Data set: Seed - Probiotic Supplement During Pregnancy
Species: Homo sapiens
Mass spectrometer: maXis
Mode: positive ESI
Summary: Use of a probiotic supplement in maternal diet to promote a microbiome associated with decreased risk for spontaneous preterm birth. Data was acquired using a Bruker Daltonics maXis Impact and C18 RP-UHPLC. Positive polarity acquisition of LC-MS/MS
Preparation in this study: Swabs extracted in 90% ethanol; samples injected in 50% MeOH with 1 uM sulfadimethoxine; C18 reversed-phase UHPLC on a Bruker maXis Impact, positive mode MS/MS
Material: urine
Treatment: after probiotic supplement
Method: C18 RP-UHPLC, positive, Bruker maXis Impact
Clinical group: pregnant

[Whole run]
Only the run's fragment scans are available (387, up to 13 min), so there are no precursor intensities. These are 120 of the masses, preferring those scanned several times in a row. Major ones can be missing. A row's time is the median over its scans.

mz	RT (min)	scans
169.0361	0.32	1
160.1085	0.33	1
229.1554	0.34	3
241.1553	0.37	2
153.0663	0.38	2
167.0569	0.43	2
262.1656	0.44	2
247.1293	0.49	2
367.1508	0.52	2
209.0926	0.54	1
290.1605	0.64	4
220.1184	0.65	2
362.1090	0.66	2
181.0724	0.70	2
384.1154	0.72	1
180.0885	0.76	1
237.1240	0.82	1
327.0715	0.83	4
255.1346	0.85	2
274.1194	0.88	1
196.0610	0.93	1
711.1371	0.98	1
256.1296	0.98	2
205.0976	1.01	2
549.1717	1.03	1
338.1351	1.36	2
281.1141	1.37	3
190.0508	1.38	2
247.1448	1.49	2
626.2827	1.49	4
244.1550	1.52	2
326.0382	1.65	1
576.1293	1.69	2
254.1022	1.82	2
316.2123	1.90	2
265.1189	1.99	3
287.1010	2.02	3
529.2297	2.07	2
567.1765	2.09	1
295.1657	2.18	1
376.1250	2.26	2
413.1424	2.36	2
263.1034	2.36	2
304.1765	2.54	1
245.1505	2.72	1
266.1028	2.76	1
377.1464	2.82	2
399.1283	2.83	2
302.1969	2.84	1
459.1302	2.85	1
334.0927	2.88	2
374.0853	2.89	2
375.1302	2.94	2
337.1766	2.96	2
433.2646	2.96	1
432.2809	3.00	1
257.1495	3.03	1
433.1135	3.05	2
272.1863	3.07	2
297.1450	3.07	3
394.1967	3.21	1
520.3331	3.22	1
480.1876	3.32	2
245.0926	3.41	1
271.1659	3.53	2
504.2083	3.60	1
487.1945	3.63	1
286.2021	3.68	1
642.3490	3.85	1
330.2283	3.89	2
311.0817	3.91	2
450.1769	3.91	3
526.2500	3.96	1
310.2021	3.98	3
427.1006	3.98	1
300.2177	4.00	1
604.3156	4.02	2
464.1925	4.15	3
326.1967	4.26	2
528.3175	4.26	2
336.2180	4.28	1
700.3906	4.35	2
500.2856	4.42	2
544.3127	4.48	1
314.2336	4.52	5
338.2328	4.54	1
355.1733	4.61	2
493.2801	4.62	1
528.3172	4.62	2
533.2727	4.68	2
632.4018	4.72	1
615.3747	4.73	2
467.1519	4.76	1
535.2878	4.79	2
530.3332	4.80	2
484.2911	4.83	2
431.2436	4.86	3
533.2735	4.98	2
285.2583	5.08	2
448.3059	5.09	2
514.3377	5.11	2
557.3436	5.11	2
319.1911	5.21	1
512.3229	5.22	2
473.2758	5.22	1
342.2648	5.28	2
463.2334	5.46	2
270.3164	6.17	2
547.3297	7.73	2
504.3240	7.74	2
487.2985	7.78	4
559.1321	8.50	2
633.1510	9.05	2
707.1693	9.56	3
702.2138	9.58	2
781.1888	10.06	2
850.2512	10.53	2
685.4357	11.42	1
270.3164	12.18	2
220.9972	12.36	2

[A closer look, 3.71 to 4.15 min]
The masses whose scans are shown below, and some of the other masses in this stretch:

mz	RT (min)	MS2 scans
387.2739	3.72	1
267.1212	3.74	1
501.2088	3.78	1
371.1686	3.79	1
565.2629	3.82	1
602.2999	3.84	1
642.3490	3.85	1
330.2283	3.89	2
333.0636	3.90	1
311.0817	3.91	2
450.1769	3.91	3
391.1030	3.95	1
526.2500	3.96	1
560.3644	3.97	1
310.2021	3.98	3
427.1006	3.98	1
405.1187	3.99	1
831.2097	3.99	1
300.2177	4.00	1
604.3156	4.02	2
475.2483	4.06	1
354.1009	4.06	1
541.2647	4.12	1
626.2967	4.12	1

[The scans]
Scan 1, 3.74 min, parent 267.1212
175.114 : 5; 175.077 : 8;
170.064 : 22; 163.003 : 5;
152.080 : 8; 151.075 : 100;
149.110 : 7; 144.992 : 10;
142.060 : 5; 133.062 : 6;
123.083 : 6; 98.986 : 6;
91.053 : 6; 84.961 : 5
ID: Likely formula C12H20O5 ([M+Na]+, ion C12H20NaO5+). Another ion of the same compound would help confirm this. Confidence 0.90.
Peak formulas, by exact mass:
  m/z 151.075 C9H11O2+
  m/z 133.062 C7H10NaO+

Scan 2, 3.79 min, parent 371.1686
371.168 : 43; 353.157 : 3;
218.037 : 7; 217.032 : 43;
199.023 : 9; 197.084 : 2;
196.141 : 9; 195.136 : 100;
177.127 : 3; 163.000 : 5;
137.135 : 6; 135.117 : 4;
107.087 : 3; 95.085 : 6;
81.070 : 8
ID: Likely formula C16H28O8 ([M+Na]+, ion C16H28NaO8+). Confidence 0.97.
Peak formulas, by exact mass:
  m/z 371.168 C16H28NaO8+ precursor
  m/z 217.032 C6H10NaO7+
  m/z 195.136 C10H20NaO2+
  m/z 95.085 C7H11+
  m/z 81.070 C6H9+

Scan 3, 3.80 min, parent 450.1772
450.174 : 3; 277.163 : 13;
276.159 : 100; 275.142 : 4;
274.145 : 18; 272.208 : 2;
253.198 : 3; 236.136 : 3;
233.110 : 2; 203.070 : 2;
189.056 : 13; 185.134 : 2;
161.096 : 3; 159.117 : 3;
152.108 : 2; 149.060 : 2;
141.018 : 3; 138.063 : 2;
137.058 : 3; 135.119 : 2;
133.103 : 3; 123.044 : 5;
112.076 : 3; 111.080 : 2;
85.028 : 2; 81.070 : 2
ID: Likely formula C22H27NO9 ([M+H]+, ion C22H28NO9+). Confidence 0.74.
Ranked candidates for C22H27NO9 [M+H]+:
  O=C(O)C1OC(Oc2cc(C=CC=CC(=O)N3CCCCC3)ccc2O)C(O)C(O)C1O: 28%
  O=C(O)C1OC(Oc2ccc(C=CC=CC(=O)N3CCCCC3)cc2O)C(O)C(O)C1O (in silico): 9%
  not listed: 63%
Peak formulas, by exact mass:
  m/z 450.174 C22H28NO9+ precursor
  m/z 276.159 C16H22NO3+
  m/z 274.145 C16H20NO3+
  m/z 189.056 C11H9O3+
  m/z 123.044 C7H7O2+

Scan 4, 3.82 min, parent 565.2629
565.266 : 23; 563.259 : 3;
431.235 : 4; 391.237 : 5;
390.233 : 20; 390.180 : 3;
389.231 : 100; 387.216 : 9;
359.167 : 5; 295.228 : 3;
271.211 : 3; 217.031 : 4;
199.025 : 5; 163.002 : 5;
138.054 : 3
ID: Tentative composition C27H42NaO11+. A better scan would help confirm this. Confidence 0.72.
Ranked candidates for C27H42O11 [M+Na]+:
  Cortolone-3-glucuronide, CC12CC(OC3OC(C(=O)O)C(O)C(O)C3O)CCC1CCC1C2C(=O)CC2(C)C1CCC2(O)C(O)CO: 29%
  CC12CCC(O)CC1CCC1C2C(O)CC2(C)C1CCC2(O)C(=O)COC1OC(C(=O)O)C(O)C(O)C1O: 4%
  CC12CCC(OC3OC(C(=O)O)C(O)C(O)C3O)CC1CCC1C2C(O)CC2(C)C1CCC2(O)C(=O)CO: 3%
  not listed: 64%
Peak formulas, by exact mass:
  m/z 389.231 C21H34NaO5+
  m/z 387.216 C21H32NaO5+

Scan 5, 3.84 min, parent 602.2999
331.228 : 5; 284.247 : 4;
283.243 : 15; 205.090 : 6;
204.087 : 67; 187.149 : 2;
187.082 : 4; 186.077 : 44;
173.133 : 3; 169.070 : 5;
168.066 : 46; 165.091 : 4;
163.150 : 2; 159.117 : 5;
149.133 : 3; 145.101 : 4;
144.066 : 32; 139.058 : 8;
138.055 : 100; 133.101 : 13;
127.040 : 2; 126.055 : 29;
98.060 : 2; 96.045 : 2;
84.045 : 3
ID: Tentative composition C29H48NO10S+. Confidence 0.61.
Peak formulas, by exact mass:
  m/z 331.228 C21H31O3+
  m/z 283.243 C21H31+
  m/z 204.087 C8H14NO5+
  m/z 186.077 C8H12NO4+
  m/z 168.066 C8H10NO3+
  m/z 165.091 C10H13O2+
  m/z 159.117 C12H15+
  m/z 145.101 C11H13+
  m/z 144.066 C6H10NO3+
  m/z 138.055 C7H8NO2+
  m/z 133.101 C10H13+
  m/z 126.055 C6H8NO2+

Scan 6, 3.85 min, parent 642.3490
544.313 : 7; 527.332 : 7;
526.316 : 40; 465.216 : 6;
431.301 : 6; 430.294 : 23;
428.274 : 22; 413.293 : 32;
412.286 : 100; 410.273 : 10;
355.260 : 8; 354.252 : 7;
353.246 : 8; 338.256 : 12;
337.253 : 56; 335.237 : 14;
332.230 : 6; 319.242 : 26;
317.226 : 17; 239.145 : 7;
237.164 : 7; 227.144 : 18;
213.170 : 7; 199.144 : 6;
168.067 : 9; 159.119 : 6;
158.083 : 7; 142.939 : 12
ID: Tentatively CC(CCC(=O)NCC(=O)O)C1CCC2C3C(O)CC4CC(OC5OC(C(=O)O)C(O)C(O)C5O)CCC4(C)C3CC(O)C12C or a related isomer (C32H51NO12, [M+H]+). Confidence 0.52.
Ranked candidates for C32H51NO12 [M+H]+:
  CC(CCC(=O)NCC(=O)O)C1CCC2C3C(O)CC4CC(OC5OC(C(=O)O)C(O)C(O)C5O)CCC4(C)C3CC(O)C12C: 41%
  CC(CCC(=O)NCC(=O)O)C1CCC2C3C(O)CC4CC(O)CCC4(C)C3CC(OC3OC(C(=O)O)C(O)C(O)C3O)C12C (in silico): 4%
  CC(CCC(=O)NCC(=O)O)C1CCC2C3CCC4CC(OC5OC(C(=O)O)C(O)C(O)C5O)CC(O)C4(C)C3CC(O)C12C: 4%
  not listed: 51%
Peak formulas, by exact mass:
  m/z 544.313 C27H46NO10+
  m/z 526.316 C31H44NO6+
  m/z 431.301 C23H43O7+
  m/z 428.274 C30H36O2+•
  m/z 412.286 C26H38NO3+
  m/z 337.253 C24H33O+
  m/z 335.237 C24H31O+
  m/z 319.242 C24H31+
  m/z 237.164 C18H21+
  m/z 227.144 C16H19O+
  m/z 168.067 C8H10NO3+

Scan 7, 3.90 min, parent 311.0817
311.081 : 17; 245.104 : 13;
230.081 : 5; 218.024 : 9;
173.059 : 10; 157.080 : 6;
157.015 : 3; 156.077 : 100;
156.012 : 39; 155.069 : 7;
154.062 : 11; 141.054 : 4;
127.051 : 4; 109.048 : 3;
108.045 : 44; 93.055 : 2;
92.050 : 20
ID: Likely Sulfadimethoxine, COc1cc(NS(=O)(=O)c2ccc(N)cc2)nc(OC)n1 (C12H14N4O4S, [M+H]+). Confidence 0.79.
Ranked candidates for C12H14N4O4S [M+H]+:
  Sulfadimethoxine, COc1cc(NS(=O)(=O)c2ccc(N)cc2)nc(OC)n1: 79%
  sulphamoprine, COc1cc(OC)nc(NS(=O)(=O)c2ccc(N)cc2)n1: 9%
  Sulfadoxine, COc1ncnc(NS(=O)(=O)c2ccc(N)cc2)c1OC: 5%
  not listed: 7%
Peak formulas, by exact mass:
  m/z 311.081 C12H15N4O4S+ precursor
  m/z 245.104 C12H13N4O2+
  m/z 218.024 C6H8N3O4S+ (piece *S(=O)(=O)Nc1cc(OC)nc(OC)n1)
  m/z 156.077 C6H10N3O2+ (piece *Nc1cc(OC)nc(OC)n1)
  m/z 156.012 C6H6NO2S+ (piece *S(=O)(=O)c1ccc(N)cc1)
  m/z 154.062 C6H8N3O2+ (piece *Nc1cc(OC)nc(OC)n1)
  m/z 127.051 C5H7N2O2+
  m/z 108.045 C6H6NO+
  m/z 92.050 C6H6N+ (piece *c1ccc(N)cc1)

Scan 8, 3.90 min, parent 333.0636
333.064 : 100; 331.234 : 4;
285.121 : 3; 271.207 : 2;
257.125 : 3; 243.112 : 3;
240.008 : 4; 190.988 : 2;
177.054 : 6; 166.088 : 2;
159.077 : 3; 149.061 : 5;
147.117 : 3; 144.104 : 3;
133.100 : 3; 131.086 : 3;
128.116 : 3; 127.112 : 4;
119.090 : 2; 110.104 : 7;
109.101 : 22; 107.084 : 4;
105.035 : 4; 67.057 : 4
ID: Elutes with scan 7, and the two masses fit one molecule, C12H14N4O4S, as [M+H]+ there and [M+Na]+ here. Likely Sulfadimethoxine, COc1cc(NS(=O)(=O)c2ccc(N)cc2)nc(OC)n1 (C12H14N4O4S, [M+Na]+). Confidence 0.74. Likely class: Benzene and substituted derivatives. Another ion of the same compound would help confirm this.
Peak formulas, by exact mass:
  m/z 333.064 C12H14N4NaO4S+ precursor
  m/z 240.008 C8H6N3O4S+
  m/z 177.054 C10H9O3+
  m/z 159.077 C6H11N2O3+
  m/z 131.086 C10H11+
  m/z 109.101 C8H13+

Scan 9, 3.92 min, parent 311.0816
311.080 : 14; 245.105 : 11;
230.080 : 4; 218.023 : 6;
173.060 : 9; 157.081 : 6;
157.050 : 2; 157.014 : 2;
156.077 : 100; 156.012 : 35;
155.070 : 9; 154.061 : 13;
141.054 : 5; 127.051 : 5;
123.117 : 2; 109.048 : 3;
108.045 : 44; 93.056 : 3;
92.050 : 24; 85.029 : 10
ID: Likely Sulfadimethoxine, COc1cc(NS(=O)(=O)c2ccc(N)cc2)nc(OC)n1 (C12H14N4O4S, [M+H]+). Confidence 0.78. Likely class: Benzene and substituted derivatives.
Ranked candidates for C12H14N4O4S [M+H]+:
  Sulfadimethoxine, COc1cc(NS(=O)(=O)c2ccc(N)cc2)nc(OC)n1: 78%
  sulphamoprine, COc1cc(OC)nc(NS(=O)(=O)c2ccc(N)cc2)n1: 9%
  Sulfadoxine, COc1ncnc(NS(=O)(=O)c2ccc(N)cc2)c1OC: 5%
  not listed: 8%
Peak formulas, by exact mass:
  m/z 311.080 C12H15N4O4S+ precursor
  m/z 245.105 C12H13N4O2+
  m/z 218.023 C6H8N3O4S+ (piece *S(=O)(=O)Nc1cc(OC)nc(OC)n1)
  m/z 156.077 C6H10N3O2+ (piece *Nc1cc(OC)nc(OC)n1)
  m/z 156.012 C6H6NO2S+ (piece *S(=O)(=O)c1ccc(N)cc1)
  m/z 155.070 C8H11O3+
  m/z 154.061 C6H8N3O2+ (piece *Nc1cc(OC)nc(OC)n1)
  m/z 127.051 C5H7N2O2+
  m/z 108.045 C6H6NO+
  m/z 92.050 C6H6N+ (piece *c1ccc(N)cc1)
  m/z 85.029 C4H5O2+

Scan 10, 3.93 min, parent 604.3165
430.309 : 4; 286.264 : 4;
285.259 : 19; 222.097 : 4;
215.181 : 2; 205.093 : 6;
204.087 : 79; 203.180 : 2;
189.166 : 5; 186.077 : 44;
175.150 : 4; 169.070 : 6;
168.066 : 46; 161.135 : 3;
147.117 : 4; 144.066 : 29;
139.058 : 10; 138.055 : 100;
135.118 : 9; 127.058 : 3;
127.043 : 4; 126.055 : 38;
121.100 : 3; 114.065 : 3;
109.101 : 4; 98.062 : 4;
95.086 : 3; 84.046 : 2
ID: Small ions: 168.066 C8H10NO3+, 144.066 C6H10NO3+, 138.055 C7H8NO2+, 126.055 C6H8NO2+.

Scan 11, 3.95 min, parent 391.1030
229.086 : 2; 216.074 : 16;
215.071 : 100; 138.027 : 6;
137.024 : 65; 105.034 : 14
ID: Likely formula C19H18O9 ([M+H]+, ion C19H19O9+). Confidence 0.99. Likely class: Organooxygen compounds.
Peak formulas, by exact mass:
  m/z 215.071 C13H11O3+
  m/z 137.024 C7H5O3+
  m/z 105.034 C7H5O+

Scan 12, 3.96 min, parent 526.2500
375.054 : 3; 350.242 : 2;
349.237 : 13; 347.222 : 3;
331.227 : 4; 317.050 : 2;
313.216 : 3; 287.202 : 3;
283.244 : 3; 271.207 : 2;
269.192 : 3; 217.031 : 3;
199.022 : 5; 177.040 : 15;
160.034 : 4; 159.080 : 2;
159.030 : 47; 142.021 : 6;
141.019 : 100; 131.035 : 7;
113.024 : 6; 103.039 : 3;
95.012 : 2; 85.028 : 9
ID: Likely formula C22H36O13 ([M+NH4]+, ion C22H40NO13+). Confidence 0.94.
Peak formulas, by exact mass:
  m/z 349.237 C21H33O4+
  m/z 331.227 C21H31O3+
  m/z 177.040 C6H9O6+
  m/z 159.030 C6H7O5+
  m/z 141.019 C6H5O4+
  m/z 131.035 C5H7O4+
  m/z 113.024 C5H5O3+
  m/z 85.028 C4H5O2+

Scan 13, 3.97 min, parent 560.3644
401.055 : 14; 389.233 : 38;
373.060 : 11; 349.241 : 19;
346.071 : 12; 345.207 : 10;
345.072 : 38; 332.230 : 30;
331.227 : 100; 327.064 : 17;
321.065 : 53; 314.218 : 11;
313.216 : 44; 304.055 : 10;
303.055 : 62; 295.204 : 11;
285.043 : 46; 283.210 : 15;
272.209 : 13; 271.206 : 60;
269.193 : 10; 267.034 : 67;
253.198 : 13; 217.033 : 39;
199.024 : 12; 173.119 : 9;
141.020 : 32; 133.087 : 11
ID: Tentative composition C25H54NO12+. The call may need more than this one scan.

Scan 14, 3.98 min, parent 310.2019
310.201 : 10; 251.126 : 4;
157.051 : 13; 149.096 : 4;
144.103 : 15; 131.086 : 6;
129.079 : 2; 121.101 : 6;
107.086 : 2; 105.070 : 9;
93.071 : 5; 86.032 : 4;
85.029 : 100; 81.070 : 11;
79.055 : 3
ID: Tentatively the lipid CAR 10:3 (C17H27NO4, [M+H]+). Confidence 0.62.
Peak formulas, by exact mass:
  m/z 310.201 C17H28NO4+ precursor
  m/z 157.051 C7H9O4+
  m/z 149.096 C10H13O+
  m/z 144.103 C7H14NO2+
  m/z 131.086 C10H11+
  m/z 121.101 C9H13+
  m/z 105.070 C8H9+
  m/z 85.029 C4H5O2+
  m/z 81.070 C6H9+

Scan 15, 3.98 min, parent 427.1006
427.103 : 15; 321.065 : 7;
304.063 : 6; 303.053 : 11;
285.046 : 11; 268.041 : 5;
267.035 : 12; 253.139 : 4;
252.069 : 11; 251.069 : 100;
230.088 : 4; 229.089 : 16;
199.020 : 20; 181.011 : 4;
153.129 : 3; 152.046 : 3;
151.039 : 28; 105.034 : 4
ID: Likely formula C20H20O9 ([M+Na]+, ion C20H20NaO9+). Confidence 0.95.
Ranked candidates for C20H20O9 [M+Na]+:
  COc1ccc(C(=O)c2ccccc2)c(OC2OC(C(=O)O)C(O)C(O)C2O)c1 (in silico): 15%
  not listed: 85%
Peak formulas, by exact mass:
  m/z 427.103 C20H20NaO9+ precursor
  m/z 251.069 C14H12NaO3+
  m/z 181.011 C6H6NaO5+
  m/z 151.039 C8H7O3+
  m/z 105.034 C7H5O+

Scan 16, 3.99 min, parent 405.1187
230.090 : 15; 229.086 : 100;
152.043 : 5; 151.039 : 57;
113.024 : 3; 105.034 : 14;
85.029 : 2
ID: Elutes with scan 15, and the two masses fit one molecule, C20H20O9, as [M+Na]+ there and [M+H]+ here. The ion is then C20H21O9+.
Ranked candidates for C20H20O9 [M+H]+:
  COc1ccc(C(=O)c2ccccc2)c(OC2OC(C(=O)O)C(O)C(O)C2O)c1 (in silico): 20%
  not listed: 80%
Peak formulas, by exact mass:
  m/z 229.086 C14H13O3+
  m/z 151.039 C8H7O3+
  m/z 105.034 C7H5O+

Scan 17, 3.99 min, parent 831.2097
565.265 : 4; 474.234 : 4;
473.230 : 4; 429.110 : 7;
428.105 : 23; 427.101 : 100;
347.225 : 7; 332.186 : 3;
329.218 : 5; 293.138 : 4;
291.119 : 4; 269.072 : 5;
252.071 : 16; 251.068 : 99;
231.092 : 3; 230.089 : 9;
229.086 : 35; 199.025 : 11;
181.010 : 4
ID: Comes out with scan 15, and together they fit one molecule, C20H20O9, as [M+Na]+ there and [2M+Na]+ here. So this ion is probably C40H40NaO18+.
Peak formulas, by exact mass:
  m/z 473.230 C28H34NaO5+
  m/z 427.101 C20H20NaO9+
  m/z 251.068 C14H12NaO3+
  m/z 229.086 C14H13O3+
  m/z 199.025 C8H7O6+
  m/z 181.010 C6H6NaO5+

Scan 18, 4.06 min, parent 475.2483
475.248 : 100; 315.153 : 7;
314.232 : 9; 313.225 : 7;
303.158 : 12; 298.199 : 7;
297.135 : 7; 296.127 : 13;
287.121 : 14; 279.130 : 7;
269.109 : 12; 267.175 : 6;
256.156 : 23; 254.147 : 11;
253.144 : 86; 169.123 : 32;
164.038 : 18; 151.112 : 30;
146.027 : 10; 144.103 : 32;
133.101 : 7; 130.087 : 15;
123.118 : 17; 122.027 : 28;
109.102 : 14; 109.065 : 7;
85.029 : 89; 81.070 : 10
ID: Likely formula C22H38N2O7S ([M+H]+, ion C22H39N2O7S+). Confidence 0.79.
Ranked candidates for C22H38N2O7S [M+H]+:
  CCCCCC=CC(CC(=O)OC(CC(=O)[O-])C[N+](C)(C)C)SCC(NC(C)=O)C(=O)O (in silico): 17%
  not listed: 83%
Peak formulas, by exact mass:
  m/z 475.248 C22H39N2O7S+ precursor
  m/z 297.135 C15H21O6+
  m/z 296.127 C15H20O6+•
  m/z 269.109 C13H19NO3S+•
  m/z 256.156 C13H22NO4+
  m/z 253.144 C14H21O4+
  m/z 169.123 C10H17O2+
  m/z 164.038 C5H10NO3S+
  m/z 151.112 C10H15O+
  m/z 146.027 C5H8NO2S+
  m/z 144.103 C7H14NO2+
  m/z 133.101 C10H13+
  m/z 130.087 C6H12NO2+
  m/z 123.118 C9H15+
  m/z 122.027 C3H8NO2S+
  m/z 109.102 C8H13+
  m/z 109.065 C7H9O+
  m/z 85.029 C4H5O2+
  m/z 81.070 C6H9+

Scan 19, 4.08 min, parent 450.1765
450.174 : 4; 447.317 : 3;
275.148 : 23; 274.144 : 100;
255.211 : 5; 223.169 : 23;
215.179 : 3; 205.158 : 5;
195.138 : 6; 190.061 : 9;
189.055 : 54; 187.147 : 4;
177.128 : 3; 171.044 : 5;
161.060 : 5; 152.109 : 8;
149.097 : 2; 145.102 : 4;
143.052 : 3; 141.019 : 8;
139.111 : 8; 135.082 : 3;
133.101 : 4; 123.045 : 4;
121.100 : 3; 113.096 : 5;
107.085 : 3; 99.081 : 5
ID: Likely formula C22H27NO9 ([M+H]+, ion C22H28NO9+). Confidence 0.96.
Ranked candidates for C22H27NO9 [M+H]+:
  O=C(O)C1OC(Oc2cc(C=CC=CC(=O)N3CCCCC3)ccc2O)C(O)C(O)C1O: 21%
  O=C(O)C1OC(Oc2ccc(C=CC=CC(=O)N3CCCCC3)cc2O)C(O)C(O)C1O (in silico): 5%
  not listed: 74%
Peak formulas, by exact mass:
  m/z 450.174 C22H28NO9+ precursor
  m/z 274.144 C16H20NO3+
  m/z 255.211 C19H27+
  m/z 223.169 C14H23O2+
  m/z 205.158 C14H21O+
  m/z 195.138 C12H19O2+
  m/z 189.055 C11H9O3+
  m/z 171.044 C11H7O2+
  m/z 161.060 C10H9O2+
  m/z 141.019 C6H5O4+
  m/z 139.111 C9H15O+
  m/z 113.096 C7H13O+
  m/z 99.081 C6H11O+

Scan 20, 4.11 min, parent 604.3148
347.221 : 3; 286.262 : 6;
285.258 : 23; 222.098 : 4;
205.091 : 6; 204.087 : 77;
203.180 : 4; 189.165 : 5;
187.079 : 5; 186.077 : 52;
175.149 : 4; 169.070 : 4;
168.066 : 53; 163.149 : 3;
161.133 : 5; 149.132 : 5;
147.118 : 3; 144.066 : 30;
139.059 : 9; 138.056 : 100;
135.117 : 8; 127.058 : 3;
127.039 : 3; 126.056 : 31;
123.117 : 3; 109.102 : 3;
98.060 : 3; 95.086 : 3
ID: Small ions: 168.066 C8H10NO3+, 161.133 C12H17+, 149.132 C11H17+, 144.066 C6H10NO3+, 138.056 C7H8NO2+, 135.117 C10H15+, 126.056 C6H8NO2+.

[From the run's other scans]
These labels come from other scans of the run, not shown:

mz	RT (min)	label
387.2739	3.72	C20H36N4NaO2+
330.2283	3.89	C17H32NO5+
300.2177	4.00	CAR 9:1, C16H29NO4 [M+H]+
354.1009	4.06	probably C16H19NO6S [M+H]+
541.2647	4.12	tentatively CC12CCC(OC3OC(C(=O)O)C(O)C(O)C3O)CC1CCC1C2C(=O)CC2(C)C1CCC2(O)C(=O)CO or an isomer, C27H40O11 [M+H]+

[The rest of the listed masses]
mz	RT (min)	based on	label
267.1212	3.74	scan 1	probably C12H20O5 [M+Na]+
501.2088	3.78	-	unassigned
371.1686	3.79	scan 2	probably C16H28O8 [M+Na]+
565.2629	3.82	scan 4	tentatively C27H42NaO11+
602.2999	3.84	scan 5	tentatively C29H48NO10S+
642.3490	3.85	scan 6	tentatively CC(CCC(=O)NCC(=O)O)C1CCC2C3C(O)CC4CC(OC5OC(C(=O)O)C(O)C(O)C5O)CCC4(C)C3CC(O)C12C or an isomer, C32H51NO12 [M+H]+
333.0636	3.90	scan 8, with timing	probably [M+Na]+ of the molecule that gives 311.0817 (likely Sulfadimethoxine), often an added standard
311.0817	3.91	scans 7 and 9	likely Sulfadimethoxine, C12H14N4O4S [M+H]+, often an added standard
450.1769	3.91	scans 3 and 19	probably C22H27NO9 [M+H]+
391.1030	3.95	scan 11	probably C19H18O9 [M+H]+
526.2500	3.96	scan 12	probably C22H36O13 [M+NH4]+
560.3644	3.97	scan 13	tentatively C25H54NO12+
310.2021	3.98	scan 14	tentatively CAR 10:3, C17H27NO4 [M+H]+
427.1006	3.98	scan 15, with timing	probably [M+Na]+ of the molecule that gives 405.1187 (C20H20O9)
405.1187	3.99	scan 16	probably C20H20O9 [M+H]+
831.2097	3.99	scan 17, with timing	probably [2M+Na]+ of the molecule that gives 405.1187 (C20H20O9)
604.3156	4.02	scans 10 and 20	unassigned
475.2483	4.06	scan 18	probably C22H38N2O7S [M+H]+
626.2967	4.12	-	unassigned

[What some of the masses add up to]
- At 3.91 min, 2 masses probably come from one molecule, likely Sulfadimethoxine (C12H14N4O4S), often an added standard: 311.0817 [M+H]+ and 333.0636 [M+Na]+.
- At 3.99 min, 3 masses probably come from one molecule, C20H20O9: 405.1187 [M+H]+, 427.1006 [M+Na]+ and 831.2097 [2M+Na]+.